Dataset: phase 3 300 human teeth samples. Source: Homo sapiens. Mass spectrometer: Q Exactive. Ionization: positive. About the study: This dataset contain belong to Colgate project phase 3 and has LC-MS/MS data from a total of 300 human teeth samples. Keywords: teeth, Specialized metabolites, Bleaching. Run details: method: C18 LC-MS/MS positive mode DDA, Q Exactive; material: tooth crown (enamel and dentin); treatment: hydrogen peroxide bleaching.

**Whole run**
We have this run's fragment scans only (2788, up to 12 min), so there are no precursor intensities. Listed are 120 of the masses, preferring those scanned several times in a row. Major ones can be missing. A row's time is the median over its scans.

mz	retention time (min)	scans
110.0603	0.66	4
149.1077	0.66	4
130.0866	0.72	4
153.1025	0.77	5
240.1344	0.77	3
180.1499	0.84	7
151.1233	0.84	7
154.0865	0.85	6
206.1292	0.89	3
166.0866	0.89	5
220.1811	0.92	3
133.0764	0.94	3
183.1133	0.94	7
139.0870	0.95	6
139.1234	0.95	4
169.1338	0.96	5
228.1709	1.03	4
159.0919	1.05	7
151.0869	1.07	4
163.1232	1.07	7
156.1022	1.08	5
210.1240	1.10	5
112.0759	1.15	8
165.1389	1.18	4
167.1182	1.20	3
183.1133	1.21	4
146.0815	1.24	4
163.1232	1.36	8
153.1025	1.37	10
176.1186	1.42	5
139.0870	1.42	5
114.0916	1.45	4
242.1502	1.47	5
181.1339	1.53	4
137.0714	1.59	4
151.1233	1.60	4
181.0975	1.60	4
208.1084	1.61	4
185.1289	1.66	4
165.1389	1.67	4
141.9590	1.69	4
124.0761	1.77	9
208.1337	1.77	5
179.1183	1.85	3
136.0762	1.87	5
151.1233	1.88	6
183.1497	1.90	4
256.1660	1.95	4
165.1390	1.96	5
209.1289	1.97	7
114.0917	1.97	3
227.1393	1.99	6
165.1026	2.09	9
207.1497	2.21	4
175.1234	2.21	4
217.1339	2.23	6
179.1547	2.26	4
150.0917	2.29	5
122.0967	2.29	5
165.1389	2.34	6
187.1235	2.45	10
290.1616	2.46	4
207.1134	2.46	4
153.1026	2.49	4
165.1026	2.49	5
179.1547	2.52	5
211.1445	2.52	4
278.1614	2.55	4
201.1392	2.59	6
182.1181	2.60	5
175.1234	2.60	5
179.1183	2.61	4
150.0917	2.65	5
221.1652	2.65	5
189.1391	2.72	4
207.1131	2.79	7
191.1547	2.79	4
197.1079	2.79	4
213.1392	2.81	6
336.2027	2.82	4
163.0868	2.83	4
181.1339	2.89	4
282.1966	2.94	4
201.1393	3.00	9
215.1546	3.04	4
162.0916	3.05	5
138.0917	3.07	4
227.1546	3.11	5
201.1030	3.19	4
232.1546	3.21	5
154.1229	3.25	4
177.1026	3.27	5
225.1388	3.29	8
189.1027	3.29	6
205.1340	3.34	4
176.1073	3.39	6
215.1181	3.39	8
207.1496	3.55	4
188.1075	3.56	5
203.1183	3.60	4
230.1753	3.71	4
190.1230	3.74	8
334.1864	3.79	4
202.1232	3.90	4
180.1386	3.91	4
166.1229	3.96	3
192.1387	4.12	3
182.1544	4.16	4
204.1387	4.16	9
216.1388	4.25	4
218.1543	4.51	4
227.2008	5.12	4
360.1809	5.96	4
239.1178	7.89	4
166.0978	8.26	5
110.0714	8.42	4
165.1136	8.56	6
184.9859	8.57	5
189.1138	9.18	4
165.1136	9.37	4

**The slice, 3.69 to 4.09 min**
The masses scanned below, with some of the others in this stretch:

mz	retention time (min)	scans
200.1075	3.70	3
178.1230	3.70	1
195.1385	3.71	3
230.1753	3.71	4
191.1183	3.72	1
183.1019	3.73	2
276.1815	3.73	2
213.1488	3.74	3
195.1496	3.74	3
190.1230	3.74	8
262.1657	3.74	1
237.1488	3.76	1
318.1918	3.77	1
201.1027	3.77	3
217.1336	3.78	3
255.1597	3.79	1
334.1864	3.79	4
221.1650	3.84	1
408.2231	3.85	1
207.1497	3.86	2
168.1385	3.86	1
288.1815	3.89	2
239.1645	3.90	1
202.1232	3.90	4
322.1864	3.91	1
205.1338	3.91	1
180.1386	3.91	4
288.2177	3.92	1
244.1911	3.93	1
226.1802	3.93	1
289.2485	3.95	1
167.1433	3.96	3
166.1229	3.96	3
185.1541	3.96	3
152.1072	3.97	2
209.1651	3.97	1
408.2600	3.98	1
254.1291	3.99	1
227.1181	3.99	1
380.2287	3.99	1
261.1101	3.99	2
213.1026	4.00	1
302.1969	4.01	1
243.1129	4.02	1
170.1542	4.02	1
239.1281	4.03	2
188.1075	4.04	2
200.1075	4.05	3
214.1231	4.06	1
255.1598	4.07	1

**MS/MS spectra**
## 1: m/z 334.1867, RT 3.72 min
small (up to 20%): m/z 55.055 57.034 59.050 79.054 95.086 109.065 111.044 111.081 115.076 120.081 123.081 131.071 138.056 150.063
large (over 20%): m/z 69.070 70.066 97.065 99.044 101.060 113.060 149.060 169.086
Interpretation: Composition C15H28NO7+; not identified further. (p = 0.98).
Peaks: 169.086 = C9H13O3+; 149.060 = C9H9O2+; 131.071 = C6H11O3+; 123.081 = C8H11O+; 115.076 = C6H11O2+; 113.060 = C6H9O2+; 111.081 = C7H11O+; 111.044 = C6H7O2+; 109.065 = C7H9O+; 101.060 = C5H9O2+; 99.044 = C5H7O2+; 97.065 = C6H9O+; 95.086 = C7H11+; 79.054 = C6H7+; 69.070 = C5H9+; 59.050 = C3H7O+; 57.034 = C3H5O+; 55.055 = C4H7+

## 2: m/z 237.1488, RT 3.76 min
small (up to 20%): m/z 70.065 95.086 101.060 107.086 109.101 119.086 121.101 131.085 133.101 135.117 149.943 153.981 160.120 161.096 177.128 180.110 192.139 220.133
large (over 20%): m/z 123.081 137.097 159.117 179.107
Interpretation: Likely formula C14H20O3 ([M+H]+, ion C14H21O3+). (p = 0.80).
Candidates for C14H20O3 [M+H]+, with the chance of each: CC(=O)C=C(C)C12OOC(C=C1C)CC2(C)C, p=0.47; CC(=O)C=C(C)C12OC1(C)C1OC1CC2(C)C, p=0.12; 4-[5-(4-oxopentan-2-yl)furan-2-yl]pentan-2-one, CC(=O)CC(C)c1ccc(C(C)CC(C)=O)o1, p=0.10; none of these, p=0.31
Peaks: 179.107 = C11H15O2+ (loss of C3H6O); 177.128 = C12H17O+ (loss of C2H4O2); 161.096 = C11H13O+ (loss of C3H8O2); 159.117 = C12H15+ (loss of C2H6O3); 137.097 = C9H13O+; 135.117 = C10H15+; 133.101 = C10H13+; 123.081 = C8H11O+; 119.086 = C9H11+; 109.101 = C8H13+; 95.086 = C7H11+

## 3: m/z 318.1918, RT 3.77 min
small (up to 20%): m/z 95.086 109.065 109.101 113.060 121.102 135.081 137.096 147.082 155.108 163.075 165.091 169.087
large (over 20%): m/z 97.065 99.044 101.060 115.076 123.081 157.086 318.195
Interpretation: Likely formula C15H24O6 ([M+NH4]+, ion C15H28NO6+). (p = 0.89).
Candidates for C15H24O6 [M+NH4]+, with the chance of each: CC=COC1C(C2COC(C)(C)O2)OC2OC(C)(C)OC21, p=0.11; none of these, p=0.89
Peaks: 318.195 = C15H28NO6+ (precursor); 169.087 = C9H13O3+; 165.091 = C10H13O2+; 163.075 = C10H11O2+; 157.086 = C8H13O3+; 155.108 = C9H15O2+; 137.096 = C9H13O+; 135.081 = C9H11O+; 123.081 = C8H11O+; 121.102 = C9H13+; 115.076 = C6H11O2+; 113.060 = C6H9O2+; 109.101 = C8H13+; 109.065 = C7H9O+; 101.060 = C5H9O2+; 99.044 = C5H7O2+; 97.065 = C6H9O+; 95.086 = C7H11+

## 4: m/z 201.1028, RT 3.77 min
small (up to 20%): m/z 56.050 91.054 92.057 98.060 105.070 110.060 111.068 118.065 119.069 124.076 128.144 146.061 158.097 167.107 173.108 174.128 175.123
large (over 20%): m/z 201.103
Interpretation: Likely formula C12H12N2O ([M+H]+, ion C12H13N2O+). (p = 0.89).
Candidates for C12H12N2O [M+H]+, with the chance of each: 4-benzylidene-2-ethyl-1H-imidazol-5-one, CCC1=NC(=Cc2ccccc2)C(=O)N1, p=0.38; none of these, p=0.62
Peaks: 201.103 = C12H13N2O+ (precursor); 173.108 = C11H13N2+ (loss of CO); 158.097 = C11H12N+ (loss of HNCO); 146.061 = C9H8NO+ (loss of C3H5N); 124.076 = C7H10NO+ (loss of C5H3N); 118.065 = C8H8N+ (loss of C4H5NO); 110.060 = C6H8NO+ (loss of C6H5N); 105.070 = C8H9+ (loss of C4H4N2O); 98.060 = C5H8NO+; 91.054 = C7H7+; 56.050 = C3H6N+

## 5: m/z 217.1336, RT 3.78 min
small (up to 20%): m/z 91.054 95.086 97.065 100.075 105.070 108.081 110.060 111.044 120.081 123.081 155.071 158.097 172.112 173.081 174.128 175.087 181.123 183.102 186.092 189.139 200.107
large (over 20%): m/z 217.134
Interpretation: Likely formula C13H16N2O ([M+H]+, ion C13H17N2O+). (p = 0.83).
Peaks: 217.134 = C13H17N2O+ (precursor); 200.107 = C13H14NO+ (loss of NH3); 189.139 = C12H17N2+ (loss of CO); 186.092 = C12H12NO+ (loss of CH5N); 175.087 = C10H11N2O+ (loss of C3H6); 174.128 = C12H16N+ (loss of HNCO); 172.112 = C12H14N+ (loss of CH3NO); 158.097 = C11H12N+ (loss of C2H5NO); 123.081 = C8H11O+ (loss of C5H6N2); 120.081 = C8H10N+ (loss of C5H7NO); 110.060 = C6H8NO+; 108.081 = C7H10N+; 105.070 = C8H9+; 100.075 = C5H10NO+; 97.065 = C6H9O+; 95.086 = C7H11+; 91.054 = C7H7+

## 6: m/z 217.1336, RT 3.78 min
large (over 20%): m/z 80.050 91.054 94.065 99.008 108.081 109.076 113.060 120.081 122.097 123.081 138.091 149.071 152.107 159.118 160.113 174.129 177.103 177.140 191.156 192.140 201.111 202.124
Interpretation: Likely formula C13H16N2O ([M+H]+, ion C13H17N2O+). (p = 0.73).
Candidates for C13H16N2O [M+H]+, with the chance of each: Dianicline, c1cnc2c(c1)OC1CCN3CCC1(C2)C3, p=0.31; Proxyfan, c1ccc(COCCCc2cnc[nH]2)cc1, p=0.06; 1,5-diazatricyclo[9.4.0.03,8]pentadeca-3,5,13-trien-15-one, O=C1C=CCC2CCC3CC=NC=C3CN12, p=0.03; none of these, p=0.60
Peaks: 177.103 = C10H13N2O+ (loss of C3H4); 174.129 = C12H16N+ (loss of HNCO); 160.113 = C11H14N+ (loss of C2H3NO); 159.118 = C12H15+ (loss of CH2N2O); 152.107 = C9H14NO+ (loss of C4H3N); 149.071 = C8H9N2O+ (loss of C5H8); 138.091 = C8H12NO+ (loss of C5H5N); 123.081 = C8H11O+ (loss of C5H6N2); 122.097 = C8H12N+ (loss of C5H5NO); 120.081 = C8H10N+ (loss of C5H7NO); 109.076 = C6H9N2+; 108.081 = C7H10N+; 94.065 = C6H8N+; 91.054 = C7H7+; 80.050 = C5H6N+

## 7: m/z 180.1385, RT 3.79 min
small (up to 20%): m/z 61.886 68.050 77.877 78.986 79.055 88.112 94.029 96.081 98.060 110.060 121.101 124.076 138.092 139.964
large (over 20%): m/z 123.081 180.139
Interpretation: Composition C11H18NO+; not identified further. (p = 1.00).
Peaks: 180.139 = C11H18NO+ (precursor); 138.092 = C8H12NO+ (loss of C3H6); 124.076 = C7H10NO+ (loss of C4H8); 123.081 = C8H11O+ (loss of C3H7N); 121.101 = C9H13+ (loss of C2H5NO); 110.060 = C6H8NO+ (loss of C5H10); 98.060 = C5H8NO+ (loss of C6H10); 96.081 = C6H10N+ (loss of C5H8O); 94.029 = C5H4NO+ (loss of C6H14); 88.112 = C5H14N+ (loss of C6H4O); 79.055 = C6H7+; 68.050 = C4H6N+

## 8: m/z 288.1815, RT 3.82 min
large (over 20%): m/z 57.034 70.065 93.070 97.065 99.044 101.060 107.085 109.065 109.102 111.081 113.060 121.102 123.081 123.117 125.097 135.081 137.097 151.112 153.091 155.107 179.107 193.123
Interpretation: Composition C14H26NO5+; not identified further. (p = 0.97).
Peaks: 193.123 = C12H17O2+; 179.107 = C11H15O2+; 155.107 = C9H15O2+; 153.091 = C9H13O2+; 151.112 = C10H15O+; 137.097 = C9H13O+; 135.081 = C9H11O+; 125.097 = C8H13O+; 123.117 = C9H15+; 123.081 = C8H11O+; 121.102 = C9H13+; 113.060 = C6H9O2+; 111.081 = C7H11O+; 109.102 = C8H13+; 109.065 = C7H9O+; 107.085 = C8H11+; 101.060 = C5H9O2+; 99.044 = C5H7O2+; 97.065 = C6H9O+; 93.070 = C7H9+; 57.034 = C3H5O+

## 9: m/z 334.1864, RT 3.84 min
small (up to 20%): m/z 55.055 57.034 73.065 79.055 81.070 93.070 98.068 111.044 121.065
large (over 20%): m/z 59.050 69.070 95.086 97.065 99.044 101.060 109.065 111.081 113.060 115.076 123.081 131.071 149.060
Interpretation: Likely formula C15H24O7 ([M+NH4]+, ion C15H28NO7+). (p = 0.90).
Candidates for C15H24O7 [M+NH4]+, with the chance of each: CC1(C)OCC(C2OC(C)(C)OC2C2OC(C)(C)OC2=O)O1, p=0.11; none of these, p=0.89
Peaks: 149.060 = C9H9O2+; 131.071 = C6H11O3+; 123.081 = C8H11O+; 121.065 = C8H9O+; 115.076 = C6H11O2+; 113.060 = C6H9O2+; 111.081 = C7H11O+; 111.044 = C6H7O2+; 109.065 = C7H9O+; 101.060 = C5H9O2+; 99.044 = C5H7O2+; 97.065 = C6H9O+; 95.086 = C7H11+; 93.070 = C7H9+; 81.070 = C6H9+; 79.055 = C6H7+; 73.065 = C4H9O+; 69.070 = C5H9+; 59.050 = C3H7O+; 57.034 = C3H5O+; 55.055 = C4H7+

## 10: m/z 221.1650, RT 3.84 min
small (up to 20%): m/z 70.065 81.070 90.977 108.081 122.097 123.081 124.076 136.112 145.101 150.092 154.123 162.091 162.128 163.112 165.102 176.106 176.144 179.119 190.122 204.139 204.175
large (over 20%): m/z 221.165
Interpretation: Tentative composition C13H21N2O+. (p = 0.59).
Peaks: 221.165 = C13H21N2O+ (precursor); 204.139 = C13H18NO+ (loss of NH3); 190.122 = C12H16NO+ (loss of CH5N); 179.119 = C10H15N2O+ (loss of C3H6); 176.144 = C12H18N+ (loss of CH3NO); 165.102 = C9H13N2O+ (loss of C4H8); 163.112 = C11H15O+ (loss of C2H6N2); 162.128 = C11H16N+ (loss of C2H5NO); 162.091 = C10H12NO+ (loss of C3H9N); 154.123 = C9H16NO+ (loss of C4H5N); 150.092 = C9H12NO+ (loss of C4H9N); 145.101 = C11H13+ (loss of C2H8N2O); 136.112 = C9H14N+ (loss of C4H7NO); 124.076 = C7H10NO+ (loss of C6H11N); 123.081 = C8H11O+ (loss of C5H10N2); 122.097 = C8H12N+ (loss of C5H9NO); 108.081 = C7H10N+; 81.070 = C6H9+; 70.065 = C4H8N+

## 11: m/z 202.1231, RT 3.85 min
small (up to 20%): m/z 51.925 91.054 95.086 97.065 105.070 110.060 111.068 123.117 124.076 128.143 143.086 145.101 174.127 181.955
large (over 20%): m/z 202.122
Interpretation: Composition C13H16NO+; not identified further. (p = 0.96).
Peaks: 202.122 = C13H16NO+ (precursor); 145.101 = C11H13+ (loss of C2H3NO); 143.086 = C11H11+ (loss of C2H5NO); 124.076 = C7H10NO+ (loss of C6H6); 110.060 = C6H8NO+ (loss of C7H8); 105.070 = C8H9+ (loss of C5H7NO); 97.065 = C6H9O+; 95.086 = C7H11+; 91.054 = C7H7+

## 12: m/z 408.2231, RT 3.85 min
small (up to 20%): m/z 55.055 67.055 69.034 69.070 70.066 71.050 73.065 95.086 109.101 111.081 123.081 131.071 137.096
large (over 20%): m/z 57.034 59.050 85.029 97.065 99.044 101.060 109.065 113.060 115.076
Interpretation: Likely formula C18H30O9 ([M+NH4]+, ion C18H34NO9+). (p = 0.97).
Peaks: 137.096 = C9H13O+; 131.071 = C6H11O3+; 123.081 = C8H11O+; 115.076 = C6H11O2+; 113.060 = C6H9O2+; 111.081 = C7H11O+; 109.101 = C8H13+; 109.065 = C7H9O+; 101.060 = C5H9O2+; 99.044 = C5H7O2+; 97.065 = C6H9O+; 95.086 = C7H11+; 85.029 = C4H5O2+; 73.065 = C4H9O+; 71.050 = C4H7O+; 69.070 = C5H9+; 69.034 = C4H5O+; 67.055 = C5H7+; 59.050 = C3H7O+; 57.034 = C3H5O+; 55.055 = C4H7+

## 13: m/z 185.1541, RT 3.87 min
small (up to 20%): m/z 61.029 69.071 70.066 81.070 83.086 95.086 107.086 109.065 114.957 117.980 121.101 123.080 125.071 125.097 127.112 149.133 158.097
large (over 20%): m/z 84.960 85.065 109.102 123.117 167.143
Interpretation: Likely formula C11H20O2 ([M+H]+, ion C11H21O2+). (p = 0.95).
Candidates for C11H20O2 [M+H]+, with the chance of each: undecane-2,9-dione, CCC(=O)CCCCCCC(C)=O, p=0.10; CCC(=O)C1(C)CC(O)CC1(C)C, p=0.04; none of these, p=0.86
Peaks: 167.143 = C11H19O+ (loss of H2O); 149.133 = C11H17+ (loss of 2 H2O); 127.112 = C8H15O+ (loss of C3H6O); 125.097 = C8H13O+ (loss of C3H8O); 123.117 = C9H15+ (loss of C2H6O2); 123.080 = C8H11O+; 121.101 = C9H13+; 109.102 = C8H13+ (loss of C3H8O2); 107.086 = C8H11+; 95.086 = C7H11+ (loss of C4H10O2); 85.065 = C5H9O+; 83.086 = C6H11+; 81.070 = C6H9+; 69.071 = C5H9+; 61.029 = C2H5O2+

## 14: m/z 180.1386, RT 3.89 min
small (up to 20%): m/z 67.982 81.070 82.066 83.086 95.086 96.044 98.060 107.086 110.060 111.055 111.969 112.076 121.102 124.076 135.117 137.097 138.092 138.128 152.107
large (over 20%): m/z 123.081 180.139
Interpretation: Composition C11H18NO+; not identified further. (p = 1.00).
Peaks: 180.139 = C11H18NO+ (precursor); 152.107 = C9H14NO+ (loss of C2H4); 138.128 = C9H16N+ (loss of C2H2O); 138.092 = C8H12NO+ (loss of C3H6); 137.097 = C9H13O+ (loss of C2H5N); 135.117 = C10H15+ (loss of CH3NO); 124.076 = C7H10NO+ (loss of C4H8); 123.081 = C8H11O+ (loss of C3H7N); 121.102 = C9H13+ (loss of C2H5NO); 112.076 = C6H10NO+ (loss of C5H8); 110.060 = C6H8NO+ (loss of C5H10); 107.086 = C8H11+ (loss of C3H7NO); 98.060 = C5H8NO+ (loss of C6H10); 96.044 = C5H6NO+ (loss of C6H12); 95.086 = C7H11+ (loss of C4H7NO); 83.086 = C6H11+ (loss of C5H7NO); 82.066 = C5H8N+ (loss of C6H10O); 81.070 = C6H9+ (loss of C5H9NO)

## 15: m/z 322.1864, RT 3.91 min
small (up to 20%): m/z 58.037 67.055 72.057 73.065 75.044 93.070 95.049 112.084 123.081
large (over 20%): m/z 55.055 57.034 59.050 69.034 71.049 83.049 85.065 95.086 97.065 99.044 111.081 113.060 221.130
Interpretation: Likely formula C14H24O7 ([M+NH4]+, ion C14H28NO7+). (p = 0.96).
Candidates for C14H24O7 [M+NH4]+, with the chance of each: OCC(COCC1CO1)(COCC1CO1)COCC1CO1, p=0.07; 1,2,4-tris(oxiran-2-ylmethoxy)pentan-3-ol, CC(OCC1CO1)C(O)C(COCC1CO1)OCC1CO1, p=0.03; none of these, p=0.90
Peaks: 123.081 = C8H11O+; 113.060 = C6H9O2+; 111.081 = C7H11O+; 99.044 = C5H7O2+; 97.065 = C6H9O+; 95.086 = C7H11+; 95.049 = C6H7O+; 93.070 = C7H9+; 85.065 = C5H9O+; 83.049 = C5H7O+; 75.044 = C3H7O2+; 73.065 = C4H9O+; 71.049 = C4H7O+; 69.034 = C4H5O+; 67.055 = C5H7+; 59.050 = C3H7O+; 57.034 = C3H5O+; 55.055 = C4H7+

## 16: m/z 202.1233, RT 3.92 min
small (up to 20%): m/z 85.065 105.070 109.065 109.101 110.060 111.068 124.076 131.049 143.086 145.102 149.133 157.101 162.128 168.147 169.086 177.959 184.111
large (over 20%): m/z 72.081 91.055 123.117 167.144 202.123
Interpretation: Tentative composition C13H16NO+. (p = 0.55).
Peaks: 202.123 = C13H16NO+ (precursor); 157.101 = C12H13+ (loss of CH3NO); 145.102 = C11H13+ (loss of C2H3NO); 143.086 = C11H11+ (loss of C2H5NO); 131.049 = C9H7O+ (loss of C4H9N); 124.076 = C7H10NO+ (loss of C6H6); 110.060 = C6H8NO+ (loss of C7H8); 109.101 = C8H13+ (loss of C5H3NO); 109.065 = C7H9O+ (loss of C6H7N); 105.070 = C8H9+ (loss of C5H7NO); 91.055 = C7H7+; 85.065 = C5H9O+; 72.081 = C4H10N+

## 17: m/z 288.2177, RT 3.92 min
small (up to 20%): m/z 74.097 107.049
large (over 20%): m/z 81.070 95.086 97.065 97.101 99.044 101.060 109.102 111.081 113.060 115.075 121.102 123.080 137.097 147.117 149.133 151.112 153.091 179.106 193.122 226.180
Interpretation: Composition C15H30NO4+; not identified further. (p = 1.00).
Peaks: 226.180 = C13H24NO2+ (loss of C2H6O2); 193.122 = C12H17O2+; 153.091 = C9H13O2+; 151.112 = C10H15O+; 149.133 = C11H17+; 147.117 = C11H15+; 137.097 = C9H13O+; 123.080 = C8H11O+; 121.102 = C9H13+; 115.075 = C6H11O2+; 113.060 = C6H9O2+; 111.081 = C7H11O+; 109.102 = C8H13+; 107.049 = C7H7O+; 101.060 = C5H9O2+; 99.044 = C5H7O2+; 97.101 = C7H13+; 97.065 = C6H9O+; 95.086 = C7H11+; 81.070 = C6H9+

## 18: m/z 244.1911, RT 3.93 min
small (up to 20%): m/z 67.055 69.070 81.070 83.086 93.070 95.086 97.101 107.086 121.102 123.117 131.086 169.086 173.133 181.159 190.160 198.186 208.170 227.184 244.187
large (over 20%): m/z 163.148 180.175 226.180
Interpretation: Likely formula C13H25NO3 ([M+H]+, ion C13H26NO3+). (p = 0.98). Likely class: Fatty Acyls.
Candidates for C13H25NO3 [M+H]+, with the chance of each: 13-amino-13-oxotridecanoic acid, NC(=O)CCCCCCCCCCCC(=O)O (in silico), p=0.21; none of these, p=0.79
Peaks: 226.180 = C13H24NO2+ (loss of H2O); 208.170 = C13H22NO+ (loss of 2 H2O); 198.186 = C12H24NO+ (loss of CH2O2); 190.160 = C13H20N+ (loss of 3 H2O); 181.159 = C12H21O+ (loss of CH5NO2); 180.175 = C12H22N+ (loss of CH2O2 + H2O); 173.133 = C13H17+; 163.148 = C12H19+; 131.086 = C10H11+; 123.117 = C9H15+; 121.102 = C9H13+; 107.086 = C8H11+; 97.101 = C7H13+; 95.086 = C7H11+; 83.086 = C6H11+; 81.070 = C6H9+; 67.055 = C5H7+

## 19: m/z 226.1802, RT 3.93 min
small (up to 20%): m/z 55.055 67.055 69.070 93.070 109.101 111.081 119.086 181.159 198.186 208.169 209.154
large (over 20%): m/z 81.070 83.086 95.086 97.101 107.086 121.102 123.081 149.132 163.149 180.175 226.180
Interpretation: Appears at about the same time as scan 18, and together they fit one molecule, C13H25NO3, as [M+H]+ there and [M+H-H2O]+ here. So this ion is probably C13H24NO2+.
Peaks: 226.180 = C13H24NO2+ (precursor); 209.154 = C13H21O2+ (loss of NH3); 208.169 = C13H22NO+ (loss of H2O); 198.186 = C12H24NO+ (loss of CO); 181.159 = C12H21O+ (loss of CH3NO); 180.175 = C12H22N+ (loss of CH2O2); 163.149 = C12H19+ (loss of CH5NO2); 149.132 = C11H17+ (loss of C2H7NO2); 123.081 = C8H11O+; 121.102 = C9H13+; 119.086 = C9H11+; 111.081 = C7H11O+; 109.101 = C8H13+; 107.086 = C8H11+; 97.101 = C7H13+; 95.086 = C7H11+; 93.070 = C7H9+; 83.086 = C6H11+; 81.070 = C6H9+; 69.070 = C5H9+; 67.055 = C5H7+; 55.055 = C4H7+

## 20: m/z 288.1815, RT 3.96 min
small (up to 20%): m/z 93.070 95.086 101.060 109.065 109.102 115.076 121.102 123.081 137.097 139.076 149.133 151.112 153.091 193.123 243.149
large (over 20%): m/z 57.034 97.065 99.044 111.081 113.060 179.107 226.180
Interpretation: Composition C14H26NO5+; not identified further. (p = 1.00).
Peaks: 226.180 = C13H24NO2+ (loss of CH2O3); 193.123 = C12H17O2+; 179.107 = C11H15O2+; 153.091 = C9H13O2+; 151.112 = C10H15O+; 149.133 = C11H17+; 139.076 = C8H11O2+; 137.097 = C9H13O+; 123.081 = C8H11O+; 121.102 = C9H13+; 115.076 = C6H11O2+; 113.060 = C6H9O2+; 111.081 = C7H11O+; 109.102 = C8H13+; 109.065 = C7H9O+; 101.060 = C5H9O2+; 99.044 = C5H7O2+; 97.065 = C6H9O+; 95.086 = C7H11+; 93.070 = C7H9+; 57.034 = C3H5O+

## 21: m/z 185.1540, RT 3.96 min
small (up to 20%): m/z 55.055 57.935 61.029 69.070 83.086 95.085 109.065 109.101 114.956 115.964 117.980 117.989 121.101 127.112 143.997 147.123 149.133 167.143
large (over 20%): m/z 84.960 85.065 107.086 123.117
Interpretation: Composition C11H21O2+; not identified further. (p = 1.00).
Peaks: 167.143 = C11H19O+ (loss of H2O); 149.133 = C11H17+ (loss of 2 H2O); 127.112 = C8H15O+ (loss of C3H6O); 123.117 = C9H15+ (loss of C2H6O2); 121.101 = C9H13+; 109.101 = C8H13+ (loss of C3H8O2); 107.086 = C8H11+; 95.085 = C7H11+ (loss of C4H10O2); 85.065 = C5H9O+; 83.086 = C6H11+; 69.070 = C5H9+; 61.029 = C2H5O2+; 55.055 = C4H7+

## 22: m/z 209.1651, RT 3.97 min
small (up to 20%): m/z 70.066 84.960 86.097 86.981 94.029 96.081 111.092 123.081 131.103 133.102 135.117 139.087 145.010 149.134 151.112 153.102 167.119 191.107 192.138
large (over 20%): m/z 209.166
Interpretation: Likely formula C12H20N2O ([M+H]+, ion C12H21N2O+). (p = 0.73).
Candidates for C12H20N2O [M+H]+, with the chance of each: CCCCCCCNC(=O)C1(C#N)CC1 (in silico), p=0.10; CC(C)C12CN3CN(CC(C)(C3)C1=O)C2 (in silico), p=0.04; none of these, p=0.86
Peaks: 209.166 = C12H21N2O+ (precursor); 192.138 = C12H18NO+ (loss of NH3); 167.119 = C9H15N2O+ (loss of C3H6); 153.102 = C8H13N2O+ (loss of C4H8); 151.112 = C10H15O+ (loss of C2H6N2); 149.134 = C11H17+ (loss of CH4N2O); 139.087 = C7H11N2O+ (loss of C5H10); 135.117 = C10H15+ (loss of C2H6N2O); 133.102 = C10H13+ (loss of C2H8N2O); 123.081 = C8H11O+ (loss of C4H10N2); 111.092 = C6H11N2+ (loss of C6H10O); 96.081 = C6H10N+; 94.029 = C5H4NO+; 86.097 = C5H12N+; 70.066 = C4H8N+

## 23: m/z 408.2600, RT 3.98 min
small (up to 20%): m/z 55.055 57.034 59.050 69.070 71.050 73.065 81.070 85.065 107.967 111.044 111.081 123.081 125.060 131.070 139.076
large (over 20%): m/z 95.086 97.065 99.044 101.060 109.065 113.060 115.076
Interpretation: Likely formula C19H34O8 ([M+NH4]+, ion C19H38NO8+). (p = 0.94).
Peaks: 139.076 = C8H11O2+; 131.070 = C6H11O3+; 125.060 = C7H9O2+; 123.081 = C8H11O+; 115.076 = C6H11O2+; 113.060 = C6H9O2+; 111.081 = C7H11O+; 111.044 = C6H7O2+; 109.065 = C7H9O+; 101.060 = C5H9O2+; 99.044 = C5H7O2+; 97.065 = C6H9O+; 95.086 = C7H11+; 85.065 = C5H9O+; 81.070 = C6H9+; 73.065 = C4H9O+; 71.050 = C4H7O+; 69.070 = C5H9+; 59.050 = C3H7O+; 57.034 = C3H5O+; 55.055 = C4H7+

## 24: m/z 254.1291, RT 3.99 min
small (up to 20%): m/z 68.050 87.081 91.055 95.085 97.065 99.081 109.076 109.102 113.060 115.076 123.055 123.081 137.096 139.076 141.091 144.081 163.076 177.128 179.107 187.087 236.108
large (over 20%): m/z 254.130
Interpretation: Composition C15H16N3O+; not identified further. This ion alone may not settle the call. (p = 0.95).
Peaks: 254.130 = C15H16N3O+ (precursor); 187.087 = C11H11N2O+ (loss of C4H5N); 144.081 = C10H10N+; 137.096 = C9H13O+; 123.081 = C8H11O+; 123.055 = C6H7N2O+; 109.076 = C6H9N2+; 99.081 = C6H11O+; 97.065 = C6H9O+; 95.085 = C7H11+; 91.055 = C7H7+; 87.081 = C5H11O+; 68.050 = C4H6N+

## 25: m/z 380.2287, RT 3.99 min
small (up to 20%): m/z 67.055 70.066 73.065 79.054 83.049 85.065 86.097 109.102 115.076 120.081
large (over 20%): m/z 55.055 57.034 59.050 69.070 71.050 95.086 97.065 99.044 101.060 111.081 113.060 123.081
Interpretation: Likely formula C17H30O8 ([M+NH4]+, ion C17H34NO8+). (p = 0.95).
Peaks: 123.081 = C8H11O+; 115.076 = C6H11O2+; 113.060 = C6H9O2+; 111.081 = C7H11O+; 109.102 = C8H13+; 101.060 = C5H9O2+; 99.044 = C5H7O2+; 97.065 = C6H9O+; 95.086 = C7H11+; 85.065 = C5H9O+; 83.049 = C5H7O+; 79.054 = C6H7+; 73.065 = C4H9O+; 71.050 = C4H7O+; 69.070 = C5H9+; 67.055 = C5H7+; 59.050 = C3H7O+; 57.034 = C3H5O+; 55.055 = C4H7+

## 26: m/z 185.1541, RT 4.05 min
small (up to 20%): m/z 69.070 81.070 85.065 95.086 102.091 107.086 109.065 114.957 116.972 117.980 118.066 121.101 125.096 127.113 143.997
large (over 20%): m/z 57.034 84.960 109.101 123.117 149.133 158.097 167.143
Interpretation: Likely formula C11H20O2 ([M+H]+, ion C11H21O2+). (p = 0.95).
Candidates for C11H20O2 [M+H]+, with the chance of each: undecane-2,9-dione, CCC(=O)CCCCCCC(C)=O, p=0.10; CCC(=O)C1(C)CC(O)CC1(C)C, p=0.04; none of these, p=0.86
Peaks: 167.143 = C11H19O+ (loss of H2O); 149.133 = C11H17+ (loss of 2 H2O); 127.113 = C8H15O+ (loss of C3H6O); 125.096 = C8H13O+ (loss of C3H8O); 123.117 = C9H15+ (loss of C2H6O2); 121.101 = C9H13+; 109.101 = C8H13+ (loss of C3H8O2); 107.086 = C8H11+; 95.086 = C7H11+ (loss of C4H10O2); 85.065 = C5H9O+; 81.070 = C6H9+; 69.070 = C5H9+; 57.034 = C3H5O+

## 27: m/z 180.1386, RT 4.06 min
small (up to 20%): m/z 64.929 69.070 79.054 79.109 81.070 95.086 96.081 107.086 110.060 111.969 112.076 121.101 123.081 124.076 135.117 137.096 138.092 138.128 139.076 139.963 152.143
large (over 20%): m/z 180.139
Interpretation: Composition C11H18NO+; not identified further. (p = 1.00).
Peaks: 180.139 = C11H18NO+ (precursor); 152.143 = C10H18N+ (loss of CO); 138.128 = C9H16N+ (loss of C2H2O); 138.092 = C8H12NO+ (loss of C3H6); 137.096 = C9H13O+ (loss of C2H5N); 135.117 = C10H15+ (loss of CH3NO); 124.076 = C7H10NO+ (loss of C4H8); 123.081 = C8H11O+ (loss of C3H7N); 121.101 = C9H13+ (loss of C2H5NO); 112.076 = C6H10NO+ (loss of C5H8); 110.060 = C6H8NO+ (loss of C5H10); 107.086 = C8H11+ (loss of C3H7NO); 96.081 = C6H10N+ (loss of C5H8O); 95.086 = C7H11+ (loss of C4H7NO); 81.070 = C6H9+ (loss of C5H9NO); 79.054 = C6H7+; 69.070 = C5H9+

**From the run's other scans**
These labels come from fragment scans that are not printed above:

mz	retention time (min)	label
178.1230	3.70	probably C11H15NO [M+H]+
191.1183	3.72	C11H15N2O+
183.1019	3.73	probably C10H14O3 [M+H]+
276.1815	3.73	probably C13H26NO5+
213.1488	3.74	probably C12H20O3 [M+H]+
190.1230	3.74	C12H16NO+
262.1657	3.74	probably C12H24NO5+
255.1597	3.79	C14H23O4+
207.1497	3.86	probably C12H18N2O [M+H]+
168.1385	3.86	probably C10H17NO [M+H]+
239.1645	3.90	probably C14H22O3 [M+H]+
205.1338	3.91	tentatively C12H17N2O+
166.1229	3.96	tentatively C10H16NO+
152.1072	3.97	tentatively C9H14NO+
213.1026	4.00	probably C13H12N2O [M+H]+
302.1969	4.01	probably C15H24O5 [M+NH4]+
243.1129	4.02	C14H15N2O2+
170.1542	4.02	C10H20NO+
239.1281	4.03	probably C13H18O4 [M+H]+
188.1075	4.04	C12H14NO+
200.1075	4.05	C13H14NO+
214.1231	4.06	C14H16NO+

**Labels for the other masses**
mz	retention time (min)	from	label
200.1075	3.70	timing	probably [M+H-NH3]+ of the molecule that gives 217.1336 (C13H16N2O)
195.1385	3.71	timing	probably [M+H-H2O]+ of the molecule that gives 213.1488 (C12H20O3)
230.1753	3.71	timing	probably [M+NH4]+ of the molecule that gives 213.1488 (C12H20O3)
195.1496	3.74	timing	probably [M+NH4]+ of the molecule that gives 178.1230 (C11H15NO)
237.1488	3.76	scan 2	probably C14H20O3 [M+H]+
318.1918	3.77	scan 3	probably C15H24O6 [M+NH4]+
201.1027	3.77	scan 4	probably C12H12N2O [M+H]+
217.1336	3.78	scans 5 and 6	probably C13H16N2O [M+H]+
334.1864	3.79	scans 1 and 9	probably C15H24O7 [M+NH4]+
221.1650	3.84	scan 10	tentatively C13H21N2O+
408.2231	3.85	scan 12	probably C18H30O9 [M+NH4]+
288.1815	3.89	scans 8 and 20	C14H26NO5+
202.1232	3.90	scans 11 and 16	C13H16NO+
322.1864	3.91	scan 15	probably C14H24O7 [M+NH4]+
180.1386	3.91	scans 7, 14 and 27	C11H18NO+
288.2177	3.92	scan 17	C15H30NO4+
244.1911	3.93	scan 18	probably C13H25NO3 [M+H]+
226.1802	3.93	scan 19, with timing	probably [M+H-H2O]+ of the molecule that gives 244.1911 (C13H25NO3)
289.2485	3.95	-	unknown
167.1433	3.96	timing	probably [M+H-H2O]+ of the molecule that gives 185.1541 (C11H20O2)
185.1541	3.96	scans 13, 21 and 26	probably C11H20O2 [M+H]+
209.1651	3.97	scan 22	probably C12H20N2O [M+H]+
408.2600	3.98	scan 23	probably C19H34O8 [M+NH4]+
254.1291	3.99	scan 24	probably C15H16N3O+
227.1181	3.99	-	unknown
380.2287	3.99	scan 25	probably C17H30O8 [M+NH4]+
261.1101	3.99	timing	probably [M+Na]+ of the molecule that gives 239.1281 (C13H18O4)
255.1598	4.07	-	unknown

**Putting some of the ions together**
- At 3.70 min, 2 masses probably come from one molecule, C11H15NO: 178.1230 [M+H]+ and 195.1496 [M+NH4]+.
- At 3.74 min, 3 masses probably come from one molecule, C12H20O3: 213.1488 [M+H]+, 230.1753 [M+NH4]+ and 195.1385 [M+H-H2O]+.
- At 3.78 min, 2 masses probably come from one molecule, C13H16N2O: 217.1336 [M+H]+ and 200.1075 [M+H-NH3]+.
- At 3.93 min, 2 masses probably come from one molecule, C13H25NO3: 244.1911 [M+H]+ and 226.1802 [M+H-H2O]+.
- At 3.96 min, 2 masses probably come from one molecule, C11H20O2: 185.1541 [M+H]+ and 167.1433 [M+H-H2O]+.
- At 4.03 min, 2 masses probably come from one molecule, C13H18O4: 239.1281 [M+H]+ and 261.1101 [M+Na]+.